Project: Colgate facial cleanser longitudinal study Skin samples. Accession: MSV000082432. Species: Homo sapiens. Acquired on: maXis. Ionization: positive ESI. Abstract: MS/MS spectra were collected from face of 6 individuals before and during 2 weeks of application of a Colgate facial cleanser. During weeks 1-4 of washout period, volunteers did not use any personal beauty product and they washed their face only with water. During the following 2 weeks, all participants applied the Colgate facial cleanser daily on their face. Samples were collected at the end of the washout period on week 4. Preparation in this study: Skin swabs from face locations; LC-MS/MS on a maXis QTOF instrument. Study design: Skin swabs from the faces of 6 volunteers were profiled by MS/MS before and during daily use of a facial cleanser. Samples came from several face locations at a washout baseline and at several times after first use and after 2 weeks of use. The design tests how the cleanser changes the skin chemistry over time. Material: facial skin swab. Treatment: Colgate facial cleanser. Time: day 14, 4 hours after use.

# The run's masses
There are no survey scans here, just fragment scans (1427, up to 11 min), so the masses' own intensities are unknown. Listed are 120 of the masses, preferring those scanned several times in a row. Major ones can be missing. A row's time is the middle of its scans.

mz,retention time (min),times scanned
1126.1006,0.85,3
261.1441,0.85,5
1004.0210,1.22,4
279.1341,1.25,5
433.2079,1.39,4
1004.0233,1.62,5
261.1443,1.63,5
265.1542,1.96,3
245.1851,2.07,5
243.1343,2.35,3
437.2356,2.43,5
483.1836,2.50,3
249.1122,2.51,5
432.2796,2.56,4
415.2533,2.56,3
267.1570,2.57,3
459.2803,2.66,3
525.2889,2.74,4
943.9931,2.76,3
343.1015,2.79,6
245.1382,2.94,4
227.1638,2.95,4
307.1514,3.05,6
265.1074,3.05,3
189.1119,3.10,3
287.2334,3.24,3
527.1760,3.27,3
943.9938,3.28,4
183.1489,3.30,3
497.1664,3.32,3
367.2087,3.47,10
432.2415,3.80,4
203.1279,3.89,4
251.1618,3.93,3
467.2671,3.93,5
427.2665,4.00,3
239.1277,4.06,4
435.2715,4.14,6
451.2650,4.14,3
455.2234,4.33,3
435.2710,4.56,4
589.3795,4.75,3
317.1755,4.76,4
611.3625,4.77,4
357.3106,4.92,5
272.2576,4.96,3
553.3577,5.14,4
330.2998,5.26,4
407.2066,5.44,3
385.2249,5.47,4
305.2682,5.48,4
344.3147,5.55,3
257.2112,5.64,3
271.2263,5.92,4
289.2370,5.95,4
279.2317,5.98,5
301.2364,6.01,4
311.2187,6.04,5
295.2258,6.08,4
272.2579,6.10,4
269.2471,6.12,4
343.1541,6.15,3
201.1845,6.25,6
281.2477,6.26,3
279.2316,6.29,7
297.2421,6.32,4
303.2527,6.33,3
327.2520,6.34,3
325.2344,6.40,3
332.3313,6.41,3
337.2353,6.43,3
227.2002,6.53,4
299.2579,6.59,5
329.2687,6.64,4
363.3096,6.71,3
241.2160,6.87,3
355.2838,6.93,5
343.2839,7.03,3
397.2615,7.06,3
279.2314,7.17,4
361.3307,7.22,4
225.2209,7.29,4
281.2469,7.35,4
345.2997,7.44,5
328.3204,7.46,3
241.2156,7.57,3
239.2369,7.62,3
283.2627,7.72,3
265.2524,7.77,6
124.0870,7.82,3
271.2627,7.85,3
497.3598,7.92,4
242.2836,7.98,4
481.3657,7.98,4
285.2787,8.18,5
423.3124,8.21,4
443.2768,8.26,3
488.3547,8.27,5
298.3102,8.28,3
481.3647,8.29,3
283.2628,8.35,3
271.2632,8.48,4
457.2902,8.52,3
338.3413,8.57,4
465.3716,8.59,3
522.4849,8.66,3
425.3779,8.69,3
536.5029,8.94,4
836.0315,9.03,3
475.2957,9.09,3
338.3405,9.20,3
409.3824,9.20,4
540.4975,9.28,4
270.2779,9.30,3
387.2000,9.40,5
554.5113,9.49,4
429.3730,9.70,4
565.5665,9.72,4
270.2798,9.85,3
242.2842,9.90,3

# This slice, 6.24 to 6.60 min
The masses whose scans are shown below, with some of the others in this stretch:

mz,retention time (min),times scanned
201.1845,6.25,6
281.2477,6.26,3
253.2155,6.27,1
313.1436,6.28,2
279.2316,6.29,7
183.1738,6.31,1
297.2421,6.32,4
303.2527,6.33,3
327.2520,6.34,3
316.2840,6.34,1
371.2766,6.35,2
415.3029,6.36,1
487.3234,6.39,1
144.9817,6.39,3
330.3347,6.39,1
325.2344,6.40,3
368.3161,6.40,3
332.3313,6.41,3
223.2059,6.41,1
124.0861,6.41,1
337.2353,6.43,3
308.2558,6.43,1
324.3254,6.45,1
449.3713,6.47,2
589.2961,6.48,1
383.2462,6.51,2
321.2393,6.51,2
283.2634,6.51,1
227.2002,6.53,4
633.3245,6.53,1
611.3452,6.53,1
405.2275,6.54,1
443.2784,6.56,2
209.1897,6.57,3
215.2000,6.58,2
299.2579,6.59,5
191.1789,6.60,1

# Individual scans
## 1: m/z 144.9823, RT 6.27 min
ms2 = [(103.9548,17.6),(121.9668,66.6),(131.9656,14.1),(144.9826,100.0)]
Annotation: Tentative composition C5H2N2NaS+. A better scan would help confirm this.

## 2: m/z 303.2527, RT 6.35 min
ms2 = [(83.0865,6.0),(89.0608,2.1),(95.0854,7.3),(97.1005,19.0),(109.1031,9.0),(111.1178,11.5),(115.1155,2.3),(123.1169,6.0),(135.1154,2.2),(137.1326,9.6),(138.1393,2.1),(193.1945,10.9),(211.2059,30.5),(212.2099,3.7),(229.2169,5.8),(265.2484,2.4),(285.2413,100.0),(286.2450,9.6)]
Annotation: C17H34O4, [M+H]+: MG 14:0 or an isomer (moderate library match).
Annotated peaks: 83.0865 C6H11+ | 95.0854 C7H11+ | 97.1005 C7H13+ | 111.1178 C8H15+ | 123.1169 C9H15+ | 137.1326 C10H17+ | 193.1945 C14H25+ | 211.2059 C14H27O+ | 229.2169 C14H29O2+ | 285.2413 C17H33O3+

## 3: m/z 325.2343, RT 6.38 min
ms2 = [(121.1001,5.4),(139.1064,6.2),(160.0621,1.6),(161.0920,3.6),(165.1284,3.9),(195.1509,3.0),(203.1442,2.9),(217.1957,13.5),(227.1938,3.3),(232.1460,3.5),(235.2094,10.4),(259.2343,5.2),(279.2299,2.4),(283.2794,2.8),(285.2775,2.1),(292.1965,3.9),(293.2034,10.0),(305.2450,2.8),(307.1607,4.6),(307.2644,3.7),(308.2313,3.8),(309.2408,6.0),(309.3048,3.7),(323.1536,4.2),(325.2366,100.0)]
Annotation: Elutes with scan 2, and together they fit one molecule, C17H34O4, as [M+H]+ there and [M+Na]+ here. Without that clue: Tentative composition C19H33O4+. A better scan would help confirm this.

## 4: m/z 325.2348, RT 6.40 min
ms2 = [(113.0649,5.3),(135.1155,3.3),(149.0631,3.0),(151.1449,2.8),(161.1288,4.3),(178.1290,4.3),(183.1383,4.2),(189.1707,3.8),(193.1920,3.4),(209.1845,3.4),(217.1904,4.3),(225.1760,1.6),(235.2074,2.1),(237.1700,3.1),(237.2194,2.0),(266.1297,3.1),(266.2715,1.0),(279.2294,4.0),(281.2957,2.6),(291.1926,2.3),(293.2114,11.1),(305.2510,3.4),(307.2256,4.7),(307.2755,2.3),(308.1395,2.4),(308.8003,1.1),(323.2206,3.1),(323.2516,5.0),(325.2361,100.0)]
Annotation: Elutes with scan 2, and the two masses fit one molecule, C17H34O4, as [M+H]+ there and [M+Na]+ here. From this scan alone: Tentative composition C19H33O4+. A better scan would help confirm this.

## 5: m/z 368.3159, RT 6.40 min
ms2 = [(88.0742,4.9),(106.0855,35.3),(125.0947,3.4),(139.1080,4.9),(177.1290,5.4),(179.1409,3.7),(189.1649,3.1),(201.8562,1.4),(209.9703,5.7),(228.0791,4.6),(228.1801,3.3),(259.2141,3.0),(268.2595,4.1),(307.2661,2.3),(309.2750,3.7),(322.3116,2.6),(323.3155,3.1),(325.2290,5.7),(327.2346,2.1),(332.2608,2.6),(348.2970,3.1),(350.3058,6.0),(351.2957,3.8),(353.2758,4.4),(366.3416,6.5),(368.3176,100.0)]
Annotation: Tentatively the lipid FA 18:2 amide of diethanolamine (C22H41NO3, [M+H]+).

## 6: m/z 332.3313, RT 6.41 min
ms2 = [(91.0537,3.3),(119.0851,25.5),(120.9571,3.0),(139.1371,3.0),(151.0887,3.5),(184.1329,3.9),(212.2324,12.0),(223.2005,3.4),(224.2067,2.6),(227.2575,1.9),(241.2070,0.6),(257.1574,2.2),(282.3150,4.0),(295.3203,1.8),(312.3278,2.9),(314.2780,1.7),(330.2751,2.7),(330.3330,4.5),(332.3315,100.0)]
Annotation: [M]+ of C23H42N; probably Benzyl-dimethyl-tetradecylammonium, CCCCCCCCCCCCCC[N+](C)(C)Cc1ccccc1 or a near isomer.

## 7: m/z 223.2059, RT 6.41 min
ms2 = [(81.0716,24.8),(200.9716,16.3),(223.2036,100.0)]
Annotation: The ion is C15H27O+. A better scan would help confirm this.

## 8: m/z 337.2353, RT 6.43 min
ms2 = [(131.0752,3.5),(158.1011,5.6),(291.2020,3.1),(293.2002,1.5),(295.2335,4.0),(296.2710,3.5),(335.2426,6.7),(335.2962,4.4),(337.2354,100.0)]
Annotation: Tentative composition C20H33O4+. A better scan would help confirm this.

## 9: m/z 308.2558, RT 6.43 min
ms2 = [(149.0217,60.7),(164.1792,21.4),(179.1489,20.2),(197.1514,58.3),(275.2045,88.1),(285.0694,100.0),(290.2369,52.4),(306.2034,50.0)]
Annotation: Tentative composition C19H34NO2+. A better scan would help confirm this.

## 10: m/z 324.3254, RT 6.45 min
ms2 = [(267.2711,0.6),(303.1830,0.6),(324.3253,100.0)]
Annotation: Tentative composition C21H42NO+. A better scan would help confirm this.

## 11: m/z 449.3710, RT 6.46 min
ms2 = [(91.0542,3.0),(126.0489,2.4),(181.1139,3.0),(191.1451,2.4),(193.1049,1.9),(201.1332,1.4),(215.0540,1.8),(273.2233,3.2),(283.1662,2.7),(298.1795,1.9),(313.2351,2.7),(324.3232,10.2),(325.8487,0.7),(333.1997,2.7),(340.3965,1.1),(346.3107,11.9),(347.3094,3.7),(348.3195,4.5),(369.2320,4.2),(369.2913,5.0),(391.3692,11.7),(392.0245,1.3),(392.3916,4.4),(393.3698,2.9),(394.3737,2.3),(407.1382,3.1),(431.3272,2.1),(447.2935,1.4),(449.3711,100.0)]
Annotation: The ion is C25H50N2NaO3+. Another ion of the same compound would help confirm this.

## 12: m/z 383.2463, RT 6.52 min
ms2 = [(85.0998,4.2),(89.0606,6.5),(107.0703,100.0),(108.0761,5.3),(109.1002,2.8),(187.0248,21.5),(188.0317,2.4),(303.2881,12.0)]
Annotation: [M+H]+ of C18H38O6S; probably 2-(2-tetradecoxyethoxy)ethyl hydrogen sulfate, CCCCCCCCCCCCCCOCCOCCOS(=O)(=O)O or a near isomer. Estimated probability 0.74.
Annotated peaks: 85.0998 C6H13+ | 89.0606 C4H9O2+ | 107.0703 C4H11O3+ | 303.2881 C18H39O3+

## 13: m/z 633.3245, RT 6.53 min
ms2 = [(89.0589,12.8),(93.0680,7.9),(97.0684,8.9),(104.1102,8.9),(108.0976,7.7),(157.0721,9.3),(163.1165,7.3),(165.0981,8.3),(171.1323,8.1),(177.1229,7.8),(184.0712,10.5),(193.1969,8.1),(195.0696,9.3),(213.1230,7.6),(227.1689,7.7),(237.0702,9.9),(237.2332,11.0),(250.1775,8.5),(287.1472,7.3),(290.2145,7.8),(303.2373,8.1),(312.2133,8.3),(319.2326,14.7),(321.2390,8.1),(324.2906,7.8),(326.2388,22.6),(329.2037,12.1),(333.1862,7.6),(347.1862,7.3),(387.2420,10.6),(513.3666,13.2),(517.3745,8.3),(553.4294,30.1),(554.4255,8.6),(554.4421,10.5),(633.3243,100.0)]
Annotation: Low-mass fragments fit 89.0589 C4H9O2+.

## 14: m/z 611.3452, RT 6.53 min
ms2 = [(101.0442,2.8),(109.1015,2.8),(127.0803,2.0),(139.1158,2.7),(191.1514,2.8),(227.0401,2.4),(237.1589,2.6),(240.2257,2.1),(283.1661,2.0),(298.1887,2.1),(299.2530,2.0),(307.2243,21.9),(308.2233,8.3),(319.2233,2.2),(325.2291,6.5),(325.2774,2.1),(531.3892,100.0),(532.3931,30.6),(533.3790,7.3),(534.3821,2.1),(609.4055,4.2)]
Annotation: Likely formula C27H56O11S ([M+Na]+, ion C27H56NaO11S+). A better scan would help confirm this. Estimated probability 0.71.
Annotated peaks: 531.3892 C27H56NaO8+
Possible structures for C27H56O11S [M+Na]+ (probability): CCCCCCCCCCCCCOCCOCCOCCOCCOCCOCCOCCOS(=O)(=O)O (0.42) | not listed (0.58)

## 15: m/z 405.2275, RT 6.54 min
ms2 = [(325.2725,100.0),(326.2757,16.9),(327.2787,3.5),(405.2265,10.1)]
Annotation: Appears at about the same time as scan 12, and the two masses fit one molecule, C18H38O6S, as [M+H]+ there and [M+Na]+ here. That would make the ion C18H38NaO6S+.
Annotated peaks: 325.2725 C18H38NaO3+ | 405.2265 precursor
Possible structures for C18H38O6S [M+Na]+ (probability): 2-(2-tetradecoxyethoxy)ethyl hydrogen sulfate, CCCCCCCCCCCCCCOCCOCCOS(=O)(=O)O (0.24) | not listed (0.76)

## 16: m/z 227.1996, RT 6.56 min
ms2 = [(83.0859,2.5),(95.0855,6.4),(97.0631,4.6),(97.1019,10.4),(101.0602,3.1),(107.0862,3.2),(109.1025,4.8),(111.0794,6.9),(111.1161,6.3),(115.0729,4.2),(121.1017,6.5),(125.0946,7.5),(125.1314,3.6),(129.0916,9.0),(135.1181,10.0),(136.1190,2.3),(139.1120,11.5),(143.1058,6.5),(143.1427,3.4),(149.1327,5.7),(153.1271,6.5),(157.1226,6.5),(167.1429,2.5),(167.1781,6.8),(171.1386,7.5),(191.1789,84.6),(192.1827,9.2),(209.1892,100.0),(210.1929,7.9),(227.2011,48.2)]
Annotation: [M+H]+ of C14H26O2; a weak lead is delta-Tetradecalactone, CCCCCCCCCC1CCCC(=O)O1 or something close to it. Estimated probability 0.51.
Annotated peaks: 95.0855 C7H11+ | 97.1019 C7H13+ | 111.0794 C7H11O+ | 111.1161 C8H15+ | 121.1017 C9H13+ | 125.0946 C8H13O+ | 129.0916 C7H13O2+ | 139.1120 C9H15O+ | 143.1058 C8H15O2+ | 149.1327 C11H17+ | 153.1271 C10H17O+ | 157.1226 C9H17O2+ | 167.1781 C12H23+ | 171.1386 C10H19O2+ | 191.1789 C14H23+ | 209.1892 C14H25O+ | 227.2011 precursor
Possible structures for C14H26O2 [M+H]+ (probability): delta-Tetradecalactone, CCCCCCCCCC1CCCC(=O)O1 (0.36) | gamma-Tetradecalactone, CCCCCCCCCCC1CCC(=O)O1 (0.07) | 8-heptyloxocan-2-one, CCCCCCCC1CCCCCC(=O)O1 (0.04) | not listed (0.53)

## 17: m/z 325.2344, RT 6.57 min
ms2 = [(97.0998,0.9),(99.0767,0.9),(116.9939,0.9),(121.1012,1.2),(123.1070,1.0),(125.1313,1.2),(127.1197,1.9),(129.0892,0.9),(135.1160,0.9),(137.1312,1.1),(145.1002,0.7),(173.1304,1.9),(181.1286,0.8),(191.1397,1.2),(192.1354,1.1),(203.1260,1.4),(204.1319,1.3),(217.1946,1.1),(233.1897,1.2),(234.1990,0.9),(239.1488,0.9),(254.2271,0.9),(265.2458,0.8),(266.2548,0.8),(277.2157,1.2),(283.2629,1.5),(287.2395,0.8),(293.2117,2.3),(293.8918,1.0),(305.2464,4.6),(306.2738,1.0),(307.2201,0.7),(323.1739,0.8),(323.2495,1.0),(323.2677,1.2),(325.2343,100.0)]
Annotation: This mass peaks at the same time as that of scan 2, and the two masses fit one molecule, C17H34O4, as [M+H]+ there and [M+Na]+ here. Without that clue: The ion is C19H33O4+. A better scan would help confirm this.

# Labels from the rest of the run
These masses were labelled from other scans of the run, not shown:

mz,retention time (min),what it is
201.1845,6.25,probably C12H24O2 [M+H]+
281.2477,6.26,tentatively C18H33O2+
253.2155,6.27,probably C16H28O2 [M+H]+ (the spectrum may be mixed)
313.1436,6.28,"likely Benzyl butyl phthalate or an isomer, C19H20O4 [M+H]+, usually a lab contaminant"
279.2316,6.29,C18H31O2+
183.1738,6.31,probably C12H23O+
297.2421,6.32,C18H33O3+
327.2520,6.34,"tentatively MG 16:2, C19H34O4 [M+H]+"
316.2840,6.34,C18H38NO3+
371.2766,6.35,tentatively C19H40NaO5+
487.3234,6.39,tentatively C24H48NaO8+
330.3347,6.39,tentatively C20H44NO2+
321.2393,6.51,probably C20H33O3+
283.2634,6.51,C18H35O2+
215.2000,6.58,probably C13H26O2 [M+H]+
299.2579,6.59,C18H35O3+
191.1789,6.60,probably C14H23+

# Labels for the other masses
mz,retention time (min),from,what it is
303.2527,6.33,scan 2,"tentatively MG 14:0 or an isomer, C17H34O4 [M+H]+"
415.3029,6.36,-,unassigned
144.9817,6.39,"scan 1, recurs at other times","tentatively C5H2N2NaS+ (perhaps background, or a peak's tail)"
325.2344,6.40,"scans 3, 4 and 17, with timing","tentatively C19H33O4+, though it may just be [M+Na]+ of the molecule that gives 303.2527 (tentatively MG 14:0 or an isomer)"
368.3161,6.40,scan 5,"tentatively FA 18:2 amide of diethanolamine, C22H41NO3 [M+H]+, usually a lab contaminant"
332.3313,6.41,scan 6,"likely Benzyl-dimethyl-tetradecylammonium or an isomer, C23H42N [M]+, usually a lab contaminant"
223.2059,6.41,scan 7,probably C15H27O+
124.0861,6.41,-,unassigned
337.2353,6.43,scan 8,tentatively C20H33O4+
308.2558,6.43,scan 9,tentatively C19H34NO2+
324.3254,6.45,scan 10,tentatively C21H42NO+
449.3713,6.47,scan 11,probably C25H50N2NaO3+
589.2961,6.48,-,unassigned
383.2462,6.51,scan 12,"likely 2-(2-tetradecoxyethoxy)ethyl hydrogen sulfate or an isomer, C18H38O6S [M+H]+, usually a lab contaminant"
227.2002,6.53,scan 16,"tentatively delta-Tetradecalactone or an isomer, C14H26O2 [M+H]+"
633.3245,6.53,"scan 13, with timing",probably [M+2Na-H]+ of the molecule that gives 611.3452 (C27H56O11S)
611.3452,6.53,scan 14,probably C27H56O11S [M+Na]+
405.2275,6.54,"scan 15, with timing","probably [M+Na]+ of the molecule that gives 383.2462 (C18H38O6S), usually a lab contaminant"
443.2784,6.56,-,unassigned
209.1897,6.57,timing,probably [M+H-H2O]+ of the molecule that gives 227.2002 (tentatively delta-Tetradecalactone or an isomer)

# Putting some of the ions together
- At 6.51 min, 2 masses probably come from one molecule, likely 2-(2-tetradecoxyethoxy)ethyl hydrogen sulfate or an isomer (C18H38O6S), usually a lab contaminant: 383.2462 [M+H]+ and 405.2275 [M+Na]+.
- At 6.53 min, 2 masses probably come from one molecule, tentatively delta-Tetradecalactone or an isomer (C14H26O2): 227.2002 [M+H]+ and 209.1897 [M+H-H2O]+.
- At 6.53 min, 2 masses probably come from one molecule, C27H56O11S: 611.3452 [M+Na]+ and 633.3245 [M+2Na-H]+.